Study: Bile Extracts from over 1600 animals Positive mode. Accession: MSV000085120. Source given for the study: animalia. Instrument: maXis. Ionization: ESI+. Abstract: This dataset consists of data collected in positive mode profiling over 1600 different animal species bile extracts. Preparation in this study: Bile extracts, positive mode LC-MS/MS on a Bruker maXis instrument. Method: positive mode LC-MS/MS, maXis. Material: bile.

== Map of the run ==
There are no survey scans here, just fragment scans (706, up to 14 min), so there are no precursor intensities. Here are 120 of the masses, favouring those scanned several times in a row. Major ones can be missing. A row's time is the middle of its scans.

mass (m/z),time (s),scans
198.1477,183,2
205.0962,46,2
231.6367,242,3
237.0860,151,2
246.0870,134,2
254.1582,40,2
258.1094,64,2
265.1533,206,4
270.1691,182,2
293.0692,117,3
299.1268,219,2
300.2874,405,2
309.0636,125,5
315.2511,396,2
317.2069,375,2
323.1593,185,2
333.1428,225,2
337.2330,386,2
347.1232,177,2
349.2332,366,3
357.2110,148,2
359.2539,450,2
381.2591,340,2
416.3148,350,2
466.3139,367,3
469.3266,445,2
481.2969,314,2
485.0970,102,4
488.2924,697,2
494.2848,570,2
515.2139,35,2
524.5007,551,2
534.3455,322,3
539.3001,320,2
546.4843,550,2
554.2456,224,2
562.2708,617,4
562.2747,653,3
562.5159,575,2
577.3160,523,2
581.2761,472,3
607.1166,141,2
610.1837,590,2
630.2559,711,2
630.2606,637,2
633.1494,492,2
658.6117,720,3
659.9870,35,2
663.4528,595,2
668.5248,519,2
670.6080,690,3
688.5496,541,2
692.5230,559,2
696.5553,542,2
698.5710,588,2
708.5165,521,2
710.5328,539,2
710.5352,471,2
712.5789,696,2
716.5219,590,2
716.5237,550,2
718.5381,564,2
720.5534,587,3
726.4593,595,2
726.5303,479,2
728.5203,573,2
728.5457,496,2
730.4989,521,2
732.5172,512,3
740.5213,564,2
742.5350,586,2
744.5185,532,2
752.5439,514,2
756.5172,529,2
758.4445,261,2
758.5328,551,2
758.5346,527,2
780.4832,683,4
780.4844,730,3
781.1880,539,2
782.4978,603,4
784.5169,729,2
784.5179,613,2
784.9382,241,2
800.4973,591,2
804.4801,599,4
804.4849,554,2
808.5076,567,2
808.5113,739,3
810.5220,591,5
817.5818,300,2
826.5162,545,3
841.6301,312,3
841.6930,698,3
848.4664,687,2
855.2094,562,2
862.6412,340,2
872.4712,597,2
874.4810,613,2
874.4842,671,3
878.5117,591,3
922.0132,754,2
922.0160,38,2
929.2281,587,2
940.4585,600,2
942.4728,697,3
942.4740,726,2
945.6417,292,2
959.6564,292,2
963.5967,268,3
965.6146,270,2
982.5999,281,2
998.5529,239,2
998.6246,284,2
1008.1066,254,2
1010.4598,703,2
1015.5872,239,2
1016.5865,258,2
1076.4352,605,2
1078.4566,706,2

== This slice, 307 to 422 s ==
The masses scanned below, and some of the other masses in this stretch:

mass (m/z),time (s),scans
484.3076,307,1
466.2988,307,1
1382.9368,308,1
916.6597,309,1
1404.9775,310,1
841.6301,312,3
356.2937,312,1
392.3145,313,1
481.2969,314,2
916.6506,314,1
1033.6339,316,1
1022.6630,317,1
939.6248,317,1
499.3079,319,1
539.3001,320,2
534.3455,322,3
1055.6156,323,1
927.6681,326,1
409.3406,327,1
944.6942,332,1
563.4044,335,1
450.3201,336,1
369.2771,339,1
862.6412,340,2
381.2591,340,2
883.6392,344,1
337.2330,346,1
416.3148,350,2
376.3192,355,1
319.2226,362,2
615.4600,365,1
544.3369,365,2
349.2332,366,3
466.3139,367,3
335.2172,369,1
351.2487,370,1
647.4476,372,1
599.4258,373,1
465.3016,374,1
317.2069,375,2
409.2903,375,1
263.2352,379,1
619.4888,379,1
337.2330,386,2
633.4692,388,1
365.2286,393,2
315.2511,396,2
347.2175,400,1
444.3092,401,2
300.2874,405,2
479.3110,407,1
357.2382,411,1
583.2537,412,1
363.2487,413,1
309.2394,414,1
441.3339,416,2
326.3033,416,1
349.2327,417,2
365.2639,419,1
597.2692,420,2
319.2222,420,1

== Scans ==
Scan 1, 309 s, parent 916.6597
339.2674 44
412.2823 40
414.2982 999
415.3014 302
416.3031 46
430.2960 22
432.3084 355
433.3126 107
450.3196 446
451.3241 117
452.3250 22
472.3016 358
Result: The ion is C52H90N3O10+. This ion alone may not settle the call. Estimated probability 0.95.
Peak formulas, by exact mass: 339.2674 = C24H35O+; 414.2982 = C26H40NO3+; 450.3196 = C26H44NO5+

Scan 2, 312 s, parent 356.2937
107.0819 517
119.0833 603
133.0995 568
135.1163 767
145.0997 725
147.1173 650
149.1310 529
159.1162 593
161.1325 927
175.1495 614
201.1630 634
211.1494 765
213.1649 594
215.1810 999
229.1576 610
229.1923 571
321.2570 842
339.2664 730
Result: Mass differences fit NH3 to 339.2664, H2O + NH3 to 321.2570. Small ions: 161.1325 C12H17+, 159.1162 C12H15+, 135.1163 C10H15+.

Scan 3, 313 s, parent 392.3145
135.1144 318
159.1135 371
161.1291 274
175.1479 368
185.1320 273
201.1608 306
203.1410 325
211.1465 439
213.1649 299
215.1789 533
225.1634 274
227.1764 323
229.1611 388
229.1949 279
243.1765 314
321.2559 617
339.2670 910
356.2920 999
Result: Likely formula C24H41NO3 ([M+H]+, ion C24H42NO3+). A better scan would help confirm this. Estimated probability 0.88.
Ranked candidates for C24H41NO3 [M+H]+: 13% CC(CCC(N)=O)C1CCC2C3C(O)CC4CC(O)CCC4(C)C3CCC12C; 8% CC(CCC(N)=O)C1CCC2C3CC(O)C4CC(O)CCC4(C)C3CCC12C (in silico); 79% other
Peak formulas, by exact mass: 175.1479 = C13H19+; 185.1320 = C14H17+; 201.1608 = C15H21+; 203.1410 = C14H19O+; 211.1465 = C16H19+; 215.1789 = C16H23+; 229.1949 = C17H25+; 321.2559 = C24H33+; 339.2670 = C24H35O+ (2 H2O + NH3 lost); 356.2920 = C24H38NO+ (2 H2O lost)

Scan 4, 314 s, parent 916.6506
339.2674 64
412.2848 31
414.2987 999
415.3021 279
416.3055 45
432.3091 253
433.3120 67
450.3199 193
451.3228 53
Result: Best ion formula, uncertain: C52H90N3O10+. This ion alone may not settle the call. Estimated probability 0.61.
Peak formulas, by exact mass: 339.2674 = C24H35O+; 414.2987 = C26H40NO3+; 432.3091 = C26H42NO4+; 450.3199 = C26H44NO5+

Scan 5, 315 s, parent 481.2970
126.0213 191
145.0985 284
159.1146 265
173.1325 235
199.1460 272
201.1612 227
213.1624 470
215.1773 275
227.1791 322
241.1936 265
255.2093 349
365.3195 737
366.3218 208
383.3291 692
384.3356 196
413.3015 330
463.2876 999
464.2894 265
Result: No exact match. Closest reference: a known compound, CC(CCCC(C)(O)COS(=O)(=O)O)C1CCC2C3C(O)CC4CC(O)CCC4(C)C3CC(O)C12C ([M+H-2H2O]+ 497.2931), shifted by -15.9949 (-O). That gives C27H45O5S+. The scaffold is a hypothesis.
Peak formulas, by exact mass: 159.1146 = C12H15+; 173.1325 = C13H17+; 199.1460 = C15H19+; 201.1612 = C15H21+; 213.1624 = C16H21+; 215.1773 = C16H23+; 227.1791 = C17H23+; 241.1936 = C18H25+; 255.2093 = C19H27+; 365.3195 = C24H45S+; 383.3291 = C27H43O+ (H2O4S lost); 463.2876 = C27H43O4S+ (H2O lost)

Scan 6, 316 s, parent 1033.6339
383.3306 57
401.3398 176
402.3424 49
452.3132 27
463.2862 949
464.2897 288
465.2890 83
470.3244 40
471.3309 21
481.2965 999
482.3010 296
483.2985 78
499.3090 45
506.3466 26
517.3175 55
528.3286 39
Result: Best ion formula, uncertain: C54H97O14S2+. Estimated probability 0.83. Likely class: Steroids and steroid derivatives.

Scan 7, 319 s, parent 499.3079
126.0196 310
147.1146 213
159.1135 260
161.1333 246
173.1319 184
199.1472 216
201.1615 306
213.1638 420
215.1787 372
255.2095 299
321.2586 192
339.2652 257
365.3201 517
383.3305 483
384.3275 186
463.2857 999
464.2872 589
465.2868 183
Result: Best ion formula, uncertain: C27H47O6S+. Estimated probability 0.76.
Peak formulas, by exact mass: 147.1146 = C11H15+; 173.1319 = C13H17+; 199.1472 = C15H19+; 201.1615 = C15H21+; 213.1638 = C16H21+; 215.1787 = C16H23+; 255.2095 = C19H27+; 339.2652 = C24H35O+; 365.3201 = C24H45S+; 383.3305 = C24H47OS+; 463.2857 = C27H43O4S+ (2 H2O lost)

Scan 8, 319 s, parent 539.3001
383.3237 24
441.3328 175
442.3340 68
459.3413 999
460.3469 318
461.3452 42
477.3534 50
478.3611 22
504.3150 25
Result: Likely formula C27H48O7S ([M+Na]+, ion C27H48NaO7S+). Estimated probability 0.86.
Peak formulas, by exact mass: 441.3328 = C27H46NaO3+ (H2O4S lost); 459.3413 = C27H48NaO4+ (SO3 lost)

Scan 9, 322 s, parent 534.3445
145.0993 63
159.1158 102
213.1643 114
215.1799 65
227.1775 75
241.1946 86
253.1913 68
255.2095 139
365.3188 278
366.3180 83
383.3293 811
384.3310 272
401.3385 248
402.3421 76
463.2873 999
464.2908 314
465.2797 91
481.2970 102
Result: Comes out with scan 8, and together they fit one molecule, C27H48O7S, as [M+Na]+ there and [M+NH4]+ here. The ion is then C27H52NO7S+.
Peak formulas, by exact mass: 145.0993 = C11H13+; 159.1158 = C12H15+; 227.1775 = C17H23+; 241.1946 = C18H25+; 253.1913 = C19H25+; 255.2095 = C19H27+; 365.3188 = C24H45S+; 366.3180 = C23H44NS+; 383.3293 = C24H47OS+; 463.2873 = C27H43O4S+; 481.2970 = C27H45O5S+ (2 H2O + NH3 lost)

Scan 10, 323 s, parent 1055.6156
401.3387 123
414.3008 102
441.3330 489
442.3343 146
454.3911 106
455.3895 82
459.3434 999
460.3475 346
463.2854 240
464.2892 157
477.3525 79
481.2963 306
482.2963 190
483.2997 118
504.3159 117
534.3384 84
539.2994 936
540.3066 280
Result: Comes out with scan 8, and together they fit one molecule, C27H48O7S, as [M+Na]+ there and [2M+Na]+ here. So this ion is probably C54H96NaO14S2+.

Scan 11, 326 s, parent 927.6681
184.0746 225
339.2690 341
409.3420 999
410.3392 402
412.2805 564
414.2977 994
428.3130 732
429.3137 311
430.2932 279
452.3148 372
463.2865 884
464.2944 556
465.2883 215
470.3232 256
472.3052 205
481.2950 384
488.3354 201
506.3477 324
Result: Best ion formula, uncertain: C54H91N2O10+. A better scan would help confirm this. Estimated probability 0.88.
Ranked candidates for C27H45NO5 [2M+H]+: 11% COC(=O)CNC(=O)CCC(C)C1CCC2C3C(O)CC4CC(O)CCC4(C)C3CCC12C; 8% Sarcoursodeoxycholic acid, CC(CCC(=O)N(C)CC(=O)O)C1CCC2C3C(O)CC4CC(O)CCC4(C)C3CCC12C; 5% Ala-HDCA, CC(NC(=O)CCC(C)C1CCC2C3CC(O)C4CC(O)CCC4(C)C3CCC12C)C(=O)O (in silico); 4% Alanine conjugated chenodeoxycholic acid, CC(NC(=O)CCC(C)C1CCC2C3C(O)CC4CC(O)CCC4(C)C3CCC12C)C(=O)O; 72% other
Peak formulas, by exact mass: 339.2690 = C24H35O+; 410.3392 = C28H44NO+; 412.2805 = C26H38NO3+; 414.2977 = C26H40NO3+; 428.3130 = C27H42NO3+; 430.2932 = C26H40NO4+; 452.3148 = C29H42NO3+; 463.2865 = C23H43O9+; 470.3232 = C29H44NO4+; 488.3354 = C29H46NO5+

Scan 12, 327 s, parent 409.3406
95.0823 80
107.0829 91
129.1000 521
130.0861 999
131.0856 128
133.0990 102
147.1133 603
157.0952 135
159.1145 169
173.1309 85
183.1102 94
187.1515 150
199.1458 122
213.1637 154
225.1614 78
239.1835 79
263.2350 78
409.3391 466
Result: Tentatively the lipid FA 18:2 amide of lysine (C24H44N2O3, [M+H]+). Estimated probability 0.69.
Peak formulas, by exact mass: 130.0861 = C6H12NO2+; 131.0856 = C10H11+; 133.0990 = C10H13+; 147.1133 = C6H15N2O2+; 157.0952 = C7H13N2O2+; 159.1145 = C12H15+; 173.1309 = C13H17+; 183.1102 = C9H15N2O2+; 199.1458 = C15H19+; 213.1637 = C16H21+; 263.2350 = C18H31O+; 409.3391 = C24H45N2O3+ precursor

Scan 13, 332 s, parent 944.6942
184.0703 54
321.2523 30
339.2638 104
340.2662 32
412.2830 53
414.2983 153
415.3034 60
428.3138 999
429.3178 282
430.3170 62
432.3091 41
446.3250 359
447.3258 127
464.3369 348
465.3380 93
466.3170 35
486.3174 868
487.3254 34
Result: The ion is C54H94N3O10+. This ion alone may not settle the call. Estimated probability 0.90.
Peak formulas, by exact mass: 184.0703 = C7H10N3O3+; 412.2830 = C26H38NO3+; 414.2983 = C26H40NO3+; 428.3138 = C27H42NO3+; 432.3091 = C26H42NO4+; 446.3250 = C27H44NO4+

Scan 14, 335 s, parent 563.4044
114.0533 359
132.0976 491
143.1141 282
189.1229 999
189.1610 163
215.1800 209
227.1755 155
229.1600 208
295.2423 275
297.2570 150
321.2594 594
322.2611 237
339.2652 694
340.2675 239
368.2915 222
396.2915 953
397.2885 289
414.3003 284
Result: Likely formula C32H54N2O6 ([M+H]+, ion C32H55N2O6+). Estimated probability 0.96.
Ranked candidates for C32H54N2O6 [M+H]+: 7% CCC(C)C(NC(=O)CNC(=O)CCC(C)C1CCC2C3CCC4CC(O)CCC4(C)C3CC(O)C12C)C(=O)O (in silico); 3% CC(C)CC(NC(=O)CNC(=O)CCC(C)C1CCC2C3CCC4CC(O)CCC4(C)C3CC(O)C12C)C(=O)O (in silico); 90% other
Peak formulas, by exact mass: 114.0533 = C5H8NO2+; 189.1229 = C8H17N2O3+; 189.1610 = C14H21+; 215.1800 = C16H23+; 227.1755 = C12H23N2O2+; 295.2423 = C22H31+; 297.2570 = C22H33+; 321.2594 = C17H37O5+; 368.2915 = C25H38NO+

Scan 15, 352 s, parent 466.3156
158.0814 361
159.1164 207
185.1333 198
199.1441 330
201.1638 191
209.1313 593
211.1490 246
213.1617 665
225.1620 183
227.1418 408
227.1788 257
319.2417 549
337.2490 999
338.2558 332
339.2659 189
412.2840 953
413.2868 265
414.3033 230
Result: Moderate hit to glycocholic acid, CC(CCC(=O)NCC(=O)O)C1CCC2C3C(O)CC4CC(O)CCC4(C)C3CC(O)C12C; C26H43NO6 as [M+H]+. The formula is firmer than the structure.
Peak formulas, by exact mass: 158.0814 = C7H12NO3+; 159.1164 = C12H15+; 201.1638 = C15H21+; 209.1313 = C16H17+; 213.1617 = C16H21+; 225.1620 = C17H21+; 227.1418 = C16H19O+; 227.1788 = C17H23+; 319.2417 = C24H31+; 337.2490 = C24H33O+; 412.2840 = C26H38NO3+ (3 H2O lost)

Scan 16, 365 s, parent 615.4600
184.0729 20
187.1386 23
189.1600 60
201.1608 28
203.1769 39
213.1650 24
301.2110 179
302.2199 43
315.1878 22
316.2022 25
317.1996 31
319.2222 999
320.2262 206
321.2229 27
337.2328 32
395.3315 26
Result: The ion is C36H64NaO6+. Estimated probability 0.96.
Peak formulas, by exact mass: 301.2110 = C18H30NaO2+

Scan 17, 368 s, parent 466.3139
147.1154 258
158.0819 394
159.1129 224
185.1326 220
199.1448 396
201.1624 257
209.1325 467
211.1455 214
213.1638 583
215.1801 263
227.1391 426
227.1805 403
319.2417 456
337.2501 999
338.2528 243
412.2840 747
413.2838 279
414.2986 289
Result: Tentative: glycocholic acid (C26H43NO6, [M+H]+), CC(CCC(=O)NCC(=O)O)C1CCC2C3C(O)CC4CC(O)CCC4(C)C3CC(O)C12C, or a close isomer. The spectrum does not separate it from glycohyocholic acid (CC(CCC(=O)NCC(=O)O)C1CCC2C3C(O)C(O)C4CC(O)CCC4(C)C3CCC12C).
Peak formulas, by exact mass: 147.1154 = C11H15+; 185.1326 = C14H17+; 201.1624 = C15H21+; 209.1325 = C16H17+; 211.1455 = C16H19+; 213.1638 = C16H21+; 215.1801 = C16H23+; 319.2417 = C24H31+; 337.2501 = C24H33O+; 412.2840 = C26H38NO3+ (3 H2O lost)

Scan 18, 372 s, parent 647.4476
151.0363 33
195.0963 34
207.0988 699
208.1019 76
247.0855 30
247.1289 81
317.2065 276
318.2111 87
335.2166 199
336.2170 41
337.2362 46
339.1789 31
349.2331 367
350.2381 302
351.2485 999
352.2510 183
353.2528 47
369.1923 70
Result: Best ion formula, uncertain: C36H64NaO8+. The call may need more than this one scan. Estimated probability 0.61.
Peak formulas, by exact mass: 247.1289 = C13H20NaO3+

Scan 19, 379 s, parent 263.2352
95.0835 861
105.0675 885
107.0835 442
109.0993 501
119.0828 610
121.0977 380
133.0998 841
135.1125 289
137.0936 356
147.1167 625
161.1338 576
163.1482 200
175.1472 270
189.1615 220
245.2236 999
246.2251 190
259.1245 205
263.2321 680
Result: Mass differences fit H2O to 245.2236. Small ions: 163.1482 C12H19+, 147.1167 C11H15+.

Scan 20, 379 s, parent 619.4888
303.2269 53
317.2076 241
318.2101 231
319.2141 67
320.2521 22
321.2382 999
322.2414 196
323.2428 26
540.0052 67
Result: The ion is C36H68NaO6+. Estimated probability 0.93.
Peak formulas, by exact mass: 303.2269 = C18H32NaO2+

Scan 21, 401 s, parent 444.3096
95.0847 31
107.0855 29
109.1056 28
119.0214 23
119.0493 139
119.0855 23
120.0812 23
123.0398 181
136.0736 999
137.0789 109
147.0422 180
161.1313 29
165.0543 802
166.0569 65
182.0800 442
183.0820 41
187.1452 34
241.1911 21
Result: FA 18:2 amide of tyrosine, C27H41NO4, [M+H]+ (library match).
Peak formulas, by exact mass: 95.0847 = C7H11+; 107.0855 = C8H11+; 119.0493 = C8H7O+; 119.0855 = C9H11+; 136.0736 = C8H10NO+; 147.0422 = C9H7O2+; 165.0543 = C9H9O3+; 182.0800 = C9H12NO3+

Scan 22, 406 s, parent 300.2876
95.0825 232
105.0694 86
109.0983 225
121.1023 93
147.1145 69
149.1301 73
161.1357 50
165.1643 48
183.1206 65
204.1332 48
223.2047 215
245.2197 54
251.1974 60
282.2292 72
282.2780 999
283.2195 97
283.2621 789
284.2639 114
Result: Tentatively Palmitoylethanolamide, CCCCCCCCCCCCCCCC(=O)NCCO or a related isomer (C18H37NO2, [M+H]+). Estimated probability 0.70.
Ranked candidates for C18H37NO2 [M+H]+: 38% Palmitoylethanolamide, CCCCCCCCCCCCCCCC(=O)NCCO; 62% other
Peak formulas, by exact mass: 105.0694 = C8H9+; 147.1145 = C11H15+; 223.2047 = C15H27O+; 282.2780 = C18H36NO+ (H2O lost); 283.2621 = C18H35O2+ (NH3 lost)

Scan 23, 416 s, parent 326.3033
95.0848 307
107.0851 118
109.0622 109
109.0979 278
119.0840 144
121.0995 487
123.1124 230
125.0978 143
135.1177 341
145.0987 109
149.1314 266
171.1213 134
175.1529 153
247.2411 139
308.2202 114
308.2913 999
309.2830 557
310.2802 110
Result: The ion is C20H40NO2+. Estimated probability 0.99.
Peak formulas, by exact mass: 95.0848 = C7H11+; 107.0851 = C8H11+; 119.0840 = C9H11+; 121.0995 = C9H13+; 149.1314 = C11H17+; 247.2411 = C18H31+; 308.2913 = C20H38NO+ (H2O lost)

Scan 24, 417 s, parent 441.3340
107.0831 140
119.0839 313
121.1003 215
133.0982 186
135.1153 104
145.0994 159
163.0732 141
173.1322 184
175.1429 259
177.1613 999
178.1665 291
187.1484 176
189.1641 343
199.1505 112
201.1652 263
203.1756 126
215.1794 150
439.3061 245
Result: Best ion formula, uncertain: C29H45O3+. Estimated probability 0.76.
Peak formulas, by exact mass: 119.0839 = C9H11+; 121.1003 = C9H13+; 135.1153 = C10H15+; 145.0994 = C11H13+; 163.0732 = C10H11O2+; 173.1322 = C13H17+; 177.1613 = C13H21+; 187.1484 = C14H19+; 189.1641 = C14H21+; 215.1794 = C16H23+

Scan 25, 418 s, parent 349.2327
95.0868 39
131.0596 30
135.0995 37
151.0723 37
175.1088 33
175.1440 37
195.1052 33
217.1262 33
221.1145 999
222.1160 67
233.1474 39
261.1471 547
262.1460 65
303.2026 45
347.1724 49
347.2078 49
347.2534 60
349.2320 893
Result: Likely formula C19H34O4 ([M+Na]+, ion C19H34NaO4+). A better scan would help confirm this. Estimated probability 0.74.
Peak formulas, by exact mass: 221.1145 = C11H18NaO3+; 261.1471 = C14H22NaO3+ (C5H12O lost); 349.2320 = C19H34NaO4+ precursor

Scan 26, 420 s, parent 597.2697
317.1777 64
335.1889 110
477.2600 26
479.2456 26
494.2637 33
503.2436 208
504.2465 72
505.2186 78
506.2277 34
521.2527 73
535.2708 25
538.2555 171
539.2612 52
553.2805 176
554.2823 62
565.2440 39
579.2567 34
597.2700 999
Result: Best ion formula, uncertain: C34H37N4O6+. Estimated probability 0.52.
Ranked candidates for C34H36N4O6 [M+H]+: 10% C=Cc1c2[nH]c(c1C)C=C1NC(C3=c4[nH]c(c(C)c4C(=O)C3C(=O)O)=Cc3[nH]c(c(=CO)c3CC)=C2)C(CCC(=O)O)C1C; 4% CCc1c(C=O)c2[nH]c1=Cc1[nH]c3c(c1C)C(=O)C(C(=O)OC)C3=C1NC(=Cc3[nH]c(c(C)c3C)C=2)C(C)C1CCC(=O)O; 86% other
Peak formulas, by exact mass: 317.1777 = C13H25N4O5+; 479.2456 = C30H31N4O2+; 505.2186 = C31H29N4O3+ (C3H8O3 lost); 521.2527 = C32H33N4O3+ (C2H4O3 lost); 535.2708 = C33H35N4O3+ (CH2O3 lost); 553.2805 = C33H37N4O4+ (CO2 lost); 565.2440 = C33H33N4O5+ (CH4O lost); 579.2567 = C34H35N4O5+ (H2O lost); 597.2700 = C34H37N4O6+ precursor

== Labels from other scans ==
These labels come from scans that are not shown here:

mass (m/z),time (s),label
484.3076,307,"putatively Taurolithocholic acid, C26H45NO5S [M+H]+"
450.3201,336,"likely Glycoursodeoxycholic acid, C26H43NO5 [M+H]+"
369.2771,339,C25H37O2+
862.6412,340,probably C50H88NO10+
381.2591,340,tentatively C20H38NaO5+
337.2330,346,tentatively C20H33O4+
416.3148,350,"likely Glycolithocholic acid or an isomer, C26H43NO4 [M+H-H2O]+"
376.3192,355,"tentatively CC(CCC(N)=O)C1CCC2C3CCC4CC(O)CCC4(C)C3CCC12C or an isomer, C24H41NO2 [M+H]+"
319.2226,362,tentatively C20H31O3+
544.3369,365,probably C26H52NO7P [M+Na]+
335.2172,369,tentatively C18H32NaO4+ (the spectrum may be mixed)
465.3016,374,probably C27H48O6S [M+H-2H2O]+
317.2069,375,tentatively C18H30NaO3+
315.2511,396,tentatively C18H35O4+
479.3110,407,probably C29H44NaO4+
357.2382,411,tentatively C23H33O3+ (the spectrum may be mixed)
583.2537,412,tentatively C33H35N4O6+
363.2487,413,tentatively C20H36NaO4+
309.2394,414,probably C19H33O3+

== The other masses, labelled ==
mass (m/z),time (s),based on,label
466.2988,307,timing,probably [M+H-H2O]+ of the molecule that gives 484.3076 (putatively Taurolithocholic acid)
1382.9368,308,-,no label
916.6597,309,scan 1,probably C52H90N3O10+
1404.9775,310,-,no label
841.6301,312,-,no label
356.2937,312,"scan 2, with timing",probably [M+H-2H2O]+ of the molecule that gives 392.3145 (C24H41NO3)
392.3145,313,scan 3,probably C24H41NO3 [M+H]+
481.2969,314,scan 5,C27H45O5S+
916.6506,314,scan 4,tentatively C52H90N3O10+
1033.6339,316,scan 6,tentatively C54H97O14S2+
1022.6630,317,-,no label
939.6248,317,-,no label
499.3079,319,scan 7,tentatively C27H47O6S+
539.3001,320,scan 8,probably C27H48O7S [M+Na]+
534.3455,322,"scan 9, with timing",probably [M+NH4]+ of the molecule that gives 539.3001 (C27H48O7S)
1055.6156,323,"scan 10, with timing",probably [2M+Na]+ of the molecule that gives 539.3001 (C27H48O7S)
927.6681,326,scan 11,tentatively C54H91N2O10+
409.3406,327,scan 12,"tentatively FA 18:2 amide of lysine, C24H44N2O3 [M+H]+"
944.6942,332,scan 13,probably C54H94N3O10+
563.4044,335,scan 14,probably C32H54N2O6 [M+H]+
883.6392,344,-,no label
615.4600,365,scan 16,C36H64NaO6+
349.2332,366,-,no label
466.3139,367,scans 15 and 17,"tentatively glycocholic acid or an isomer, C26H43NO6 [M+H]+"
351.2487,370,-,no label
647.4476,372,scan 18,tentatively C36H64NaO8+
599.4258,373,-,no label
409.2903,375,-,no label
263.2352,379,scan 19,no label
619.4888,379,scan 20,C36H68NaO6+
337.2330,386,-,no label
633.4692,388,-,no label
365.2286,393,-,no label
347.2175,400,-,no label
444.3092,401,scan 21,"putatively FA 18:2 amide of tyrosine, C27H41NO4 [M+H]+"
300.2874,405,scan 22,"tentatively Palmitoylethanolamide or an isomer, C18H37NO2 [M+H]+"
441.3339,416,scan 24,tentatively C29H45O3+
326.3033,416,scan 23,C20H40NO2+
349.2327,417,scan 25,probably C19H34O4 [M+Na]+
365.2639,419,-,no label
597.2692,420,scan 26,tentatively C34H37N4O6+
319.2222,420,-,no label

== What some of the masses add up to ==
- At 307 s, 2 masses probably come from one molecule, putatively Taurolithocholic acid (C26H45NO5S): 484.3076 [M+H]+ and 466.2988 [M+H-H2O]+.
- At 313 s, 2 masses probably come from one molecule, C24H41NO3: 392.3145 [M+H]+ and 356.2937 [M+H-2H2O]+.
- At 320 s, 3 masses probably come from one molecule, C27H48O7S: 539.3001 [M+Na]+, 534.3455 [M+NH4]+ and 1055.6156 [2M+Na]+.